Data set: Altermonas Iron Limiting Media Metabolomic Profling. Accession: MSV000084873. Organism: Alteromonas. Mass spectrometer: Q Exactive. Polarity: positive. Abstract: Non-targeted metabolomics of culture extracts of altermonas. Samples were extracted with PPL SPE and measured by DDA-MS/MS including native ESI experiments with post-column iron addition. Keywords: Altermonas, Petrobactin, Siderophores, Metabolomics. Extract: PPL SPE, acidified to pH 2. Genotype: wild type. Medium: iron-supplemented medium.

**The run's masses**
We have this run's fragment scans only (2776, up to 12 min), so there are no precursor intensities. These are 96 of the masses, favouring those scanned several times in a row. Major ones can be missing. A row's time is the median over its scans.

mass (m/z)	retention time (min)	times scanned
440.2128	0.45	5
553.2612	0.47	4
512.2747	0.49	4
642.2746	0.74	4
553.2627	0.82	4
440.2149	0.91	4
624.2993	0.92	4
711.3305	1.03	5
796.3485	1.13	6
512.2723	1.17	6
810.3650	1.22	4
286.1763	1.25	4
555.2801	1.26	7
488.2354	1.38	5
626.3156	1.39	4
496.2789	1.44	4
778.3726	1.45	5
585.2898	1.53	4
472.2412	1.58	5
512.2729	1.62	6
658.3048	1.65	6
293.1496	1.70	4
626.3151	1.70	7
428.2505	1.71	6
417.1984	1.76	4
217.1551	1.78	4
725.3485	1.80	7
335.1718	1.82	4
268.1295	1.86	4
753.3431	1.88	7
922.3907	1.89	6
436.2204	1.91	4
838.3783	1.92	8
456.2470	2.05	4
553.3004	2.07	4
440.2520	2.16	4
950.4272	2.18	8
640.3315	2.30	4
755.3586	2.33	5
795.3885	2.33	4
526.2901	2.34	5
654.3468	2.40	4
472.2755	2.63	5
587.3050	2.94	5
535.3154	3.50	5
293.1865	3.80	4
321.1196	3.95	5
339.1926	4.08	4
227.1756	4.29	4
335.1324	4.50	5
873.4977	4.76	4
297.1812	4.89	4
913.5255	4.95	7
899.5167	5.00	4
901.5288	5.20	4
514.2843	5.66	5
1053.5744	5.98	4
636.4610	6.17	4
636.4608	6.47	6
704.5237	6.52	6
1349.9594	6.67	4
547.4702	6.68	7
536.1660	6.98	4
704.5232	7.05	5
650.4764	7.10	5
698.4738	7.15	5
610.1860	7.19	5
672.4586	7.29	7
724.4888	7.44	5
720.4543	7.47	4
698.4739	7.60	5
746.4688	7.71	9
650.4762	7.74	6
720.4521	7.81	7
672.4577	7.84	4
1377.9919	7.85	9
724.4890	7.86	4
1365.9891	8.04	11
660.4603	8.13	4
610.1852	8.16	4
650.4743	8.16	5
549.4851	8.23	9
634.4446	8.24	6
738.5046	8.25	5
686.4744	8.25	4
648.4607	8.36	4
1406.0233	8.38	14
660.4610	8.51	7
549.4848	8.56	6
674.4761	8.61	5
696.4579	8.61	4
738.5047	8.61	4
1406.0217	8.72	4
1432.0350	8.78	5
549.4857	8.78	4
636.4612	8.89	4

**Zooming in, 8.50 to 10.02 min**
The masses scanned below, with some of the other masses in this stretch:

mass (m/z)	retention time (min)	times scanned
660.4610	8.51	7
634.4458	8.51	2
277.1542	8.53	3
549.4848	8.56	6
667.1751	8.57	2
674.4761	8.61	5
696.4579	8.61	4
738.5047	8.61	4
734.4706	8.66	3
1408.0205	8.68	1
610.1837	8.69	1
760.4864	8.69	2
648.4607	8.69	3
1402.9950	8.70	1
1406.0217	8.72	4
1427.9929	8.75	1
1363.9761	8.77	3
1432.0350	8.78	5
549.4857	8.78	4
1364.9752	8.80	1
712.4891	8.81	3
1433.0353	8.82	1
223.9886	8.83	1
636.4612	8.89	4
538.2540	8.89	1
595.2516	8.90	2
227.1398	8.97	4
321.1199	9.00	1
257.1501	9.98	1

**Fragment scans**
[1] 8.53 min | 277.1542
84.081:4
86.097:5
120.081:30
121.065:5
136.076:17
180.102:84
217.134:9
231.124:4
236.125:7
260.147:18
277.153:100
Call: Neutral losses: C2H4O2 to 217.134. Low-mass fragments fit 136.076 C8H10NO+, 121.065 C8H9O+, 120.081 C8H10N+, 86.097 C5H12N+. Often a marker: 136.076 (tyrosine immonium), 120.081 (phenylalanine immonium); isomers are possible. Formula candidates: C15H21N2O3+, score 0.49.

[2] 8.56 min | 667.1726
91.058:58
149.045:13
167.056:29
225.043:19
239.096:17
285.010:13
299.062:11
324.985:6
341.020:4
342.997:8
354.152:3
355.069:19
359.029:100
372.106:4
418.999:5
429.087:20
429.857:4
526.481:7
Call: Reads as siloxane background ion.

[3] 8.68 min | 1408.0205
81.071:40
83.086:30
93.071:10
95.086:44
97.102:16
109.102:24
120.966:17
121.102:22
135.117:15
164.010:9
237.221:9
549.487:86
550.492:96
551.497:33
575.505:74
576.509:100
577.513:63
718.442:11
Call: Low-mass fragments fit 135.117 C10H15+, 121.102 C9H13+, 109.102 C8H13+, 97.102 C7H13+, 95.086 C7H11+, 83.086 C6H11+, 81.071 C6H9+.

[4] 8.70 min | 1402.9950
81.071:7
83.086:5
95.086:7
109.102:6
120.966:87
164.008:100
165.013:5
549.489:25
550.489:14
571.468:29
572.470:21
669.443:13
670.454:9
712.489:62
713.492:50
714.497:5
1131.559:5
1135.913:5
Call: Low-mass fragments fit 109.102 C8H13+, 95.086 C7H11+, 83.086 C6H11+, 81.071 C6H9+.

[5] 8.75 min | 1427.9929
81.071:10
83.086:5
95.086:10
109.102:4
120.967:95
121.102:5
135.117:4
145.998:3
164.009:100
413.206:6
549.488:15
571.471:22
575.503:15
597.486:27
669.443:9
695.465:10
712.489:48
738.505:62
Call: Low-mass fragments fit 95.086 C7H11+, 83.086 C6H11+, 81.071 C6H9+.

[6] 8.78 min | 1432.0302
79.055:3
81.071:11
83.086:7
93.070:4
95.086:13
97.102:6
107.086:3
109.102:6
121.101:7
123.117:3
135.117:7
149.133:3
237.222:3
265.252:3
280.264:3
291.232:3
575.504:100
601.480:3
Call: Low-mass fragments fit 135.117 C10H15+, 121.101 C9H13+, 109.102 C8H13+, 97.102 C7H13+, 95.086 C7H11+, 83.086 C6H11+, 81.071 C6H9+.

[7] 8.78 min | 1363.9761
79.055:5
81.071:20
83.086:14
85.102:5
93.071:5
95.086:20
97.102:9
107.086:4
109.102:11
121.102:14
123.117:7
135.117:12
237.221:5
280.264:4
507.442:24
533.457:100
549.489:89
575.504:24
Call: Low-mass fragments fit 135.117 C10H15+, 123.117 C9H15+, 121.102 C9H13+, 109.102 C8H13+, 97.102 C7H13+, 95.086 C7H11+, 93.071 C7H9+, 83.086 C6H11+, 81.071 C6H9+, 79.055 C6H7+.

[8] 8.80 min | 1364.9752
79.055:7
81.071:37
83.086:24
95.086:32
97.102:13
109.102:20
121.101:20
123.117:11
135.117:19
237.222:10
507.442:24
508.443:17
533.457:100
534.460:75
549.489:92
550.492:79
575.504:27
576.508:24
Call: Ion formula C72H140N3O16P2+; adduct and structure open. Another ion of the same compound would help confirm this. Some main peaks are unassigned, so the spectrum may be mixed.

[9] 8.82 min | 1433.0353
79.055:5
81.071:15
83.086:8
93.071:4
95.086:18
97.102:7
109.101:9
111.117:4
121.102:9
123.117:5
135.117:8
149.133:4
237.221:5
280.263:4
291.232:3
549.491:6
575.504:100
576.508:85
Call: Low-mass fragments fit 135.117 C10H15+, 121.102 C9H13+, 109.101 C8H13+, 97.102 C7H13+, 95.086 C7H11+, 83.086 C6H11+, 81.071 C6H9+.

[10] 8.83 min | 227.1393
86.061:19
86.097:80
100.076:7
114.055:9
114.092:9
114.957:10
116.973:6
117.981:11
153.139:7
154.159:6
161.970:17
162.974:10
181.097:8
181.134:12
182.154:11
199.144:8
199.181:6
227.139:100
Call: C11H19N2O3+; most likely C11H18N2O3 as [M+H]+. No structure assigned. Class: Carboxylic acids and derivatives.
Structure candidates for C11H18N2O3 [M+H]+, most likely first: cyclo(L-Leu-L-4-Hyp), CC(C)CC1NC(=O)C2CC(O)CN2C1=O: 0.15 | CC(C)CC1NC(=O)C2C(O)CCN2C1=O: 0.11 | CCC(C)C1NC(=O)C2CC(O)CN2C1=O: 0.06 | CCC(C)C1NC(=O)C2C(O)CCN2C1=O: 0.04 | CC(C)CC1N=C(O)C2CCC(O)N2C1=O: 0.03 | none of these: 0.61
Peak formulas, by exact mass: m/z 227.139 C11H19N2O3+ precursor | m/z 199.144 C10H19N2O2+ loss of CO | m/z 181.134 C10H17N2O+ loss of CH2O2 | m/z 181.097 C9H13N2O2+ loss of C2H6O | m/z 153.139 C9H17N2+ loss of C2H2O3 | m/z 114.092 C6H12NO+ | m/z 114.055 C5H8NO2+ | m/z 100.076 C5H10NO+ | m/z 86.097 C5H12N+ | m/z 86.061 C4H8NO+

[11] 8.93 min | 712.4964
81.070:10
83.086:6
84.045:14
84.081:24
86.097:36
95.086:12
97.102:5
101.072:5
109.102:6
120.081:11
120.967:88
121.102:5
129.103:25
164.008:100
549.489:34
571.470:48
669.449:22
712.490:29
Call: Low-mass fragments fit 129.103 C6H13N2O+, 120.081 C8H10N+, 109.102 C8H13+, 101.072 C4H9N2O+, 95.086 C7H11+, 86.097 C5H12N+, 84.081 C5H10N+, 84.045 C4H6NO+, 83.086 C6H11+, 81.070 C6H9+. Often a marker: 86.097 (leucine or isoleucine immonium), 84.081 (lysine or pipecolate immonium); isomers are possible.

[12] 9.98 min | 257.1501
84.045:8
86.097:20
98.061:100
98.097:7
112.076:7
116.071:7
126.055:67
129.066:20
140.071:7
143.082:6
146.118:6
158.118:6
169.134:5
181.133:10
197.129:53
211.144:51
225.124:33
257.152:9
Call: Ion formula probably C12H21N2O4+. The call may need more than this one scan.
Structure candidates for C12H20N2O4 [M+H]+, most likely first: CCC(C)C(NC(=O)C1CCCN1C=O)C(=O)O (in silico): 0.06 | CCC(C)C(NC(=O)CN1CCCC1=O)C(=O)O: 0.03 | CC(C)CC(NC(=O)C1CCCN1C=O)C(=O)O (in silico): 0.03 | none of these: 0.88
Peak formulas, by exact mass: m/z 257.152 C12H21N2O4+ precursor | m/z 225.124 C11H17N2O3+ loss of CH4O | m/z 211.144 C11H19N2O2+ loss of CH2O2 | m/z 197.129 C10H17N2O2+ loss of C2H4O2 | m/z 181.133 C10H17N2O+ loss of C2H4O3 | m/z 169.134 C9H17N2O+ loss of C3H4O3 | m/z 158.118 C8H16NO2+ loss of C4H5NO2 | m/z 146.118 C7H16NO2+ | m/z 143.082 C6H11N2O2+ | m/z 140.071 C7H10NO2+ | m/z 129.066 C5H9N2O2+ | m/z 126.055 C6H8NO2+ | m/z 116.071 C5H10NO2+ | m/z 112.076 C6H10NO+ | m/z 98.097 C6H12N+ | m/z 98.061 C5H8NO+ | m/z 86.097 C5H12N+ | m/z 84.045 C4H6NO+

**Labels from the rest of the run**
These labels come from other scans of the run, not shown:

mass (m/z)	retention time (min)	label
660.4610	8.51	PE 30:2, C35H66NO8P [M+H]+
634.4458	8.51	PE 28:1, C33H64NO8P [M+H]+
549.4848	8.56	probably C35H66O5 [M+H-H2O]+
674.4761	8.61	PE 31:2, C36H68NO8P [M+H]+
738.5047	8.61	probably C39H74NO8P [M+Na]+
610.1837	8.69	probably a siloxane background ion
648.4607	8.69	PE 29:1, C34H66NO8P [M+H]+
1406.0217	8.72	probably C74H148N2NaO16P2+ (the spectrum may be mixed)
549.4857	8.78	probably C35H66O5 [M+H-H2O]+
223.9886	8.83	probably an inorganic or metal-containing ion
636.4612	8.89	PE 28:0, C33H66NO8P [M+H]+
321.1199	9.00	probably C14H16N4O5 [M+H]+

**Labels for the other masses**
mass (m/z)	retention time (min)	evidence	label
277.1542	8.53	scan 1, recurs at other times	not assigned (perhaps background, or a peak's tail)
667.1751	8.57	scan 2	probably a siloxane background ion
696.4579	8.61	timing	probably [M+Na]+ of the molecule that gives 674.4761 (PE 31:2)
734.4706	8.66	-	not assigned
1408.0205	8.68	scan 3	not assigned
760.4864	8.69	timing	probably [M+2Na-H]+ of the molecule that gives 738.5047 (C39H74NO8P)
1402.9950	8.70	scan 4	not assigned
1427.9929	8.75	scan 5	not assigned
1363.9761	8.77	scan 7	not assigned
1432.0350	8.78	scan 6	not assigned
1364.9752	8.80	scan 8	probably C72H140N3O16P2+ (the spectrum may be mixed)
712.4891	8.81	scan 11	not assigned
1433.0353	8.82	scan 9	not assigned
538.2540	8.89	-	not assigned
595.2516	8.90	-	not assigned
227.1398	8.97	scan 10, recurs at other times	probably C11H18N2O3 [M+H]+ (perhaps background, or a peak's tail)
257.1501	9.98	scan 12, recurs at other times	tentatively C12H21N2O4+ (perhaps background, or a peak's tail)

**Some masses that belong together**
- At 8.61 min, 2 masses probably come from one molecule, PE 31:2 (C36H68NO8P): 674.4761 [M+H]+ and 696.4579 [M+Na]+.
- At 8.61 min, 2 masses probably come from one molecule, C39H74NO8P: 738.5047 [M+Na]+ and 760.4864 [M+2Na-H]+.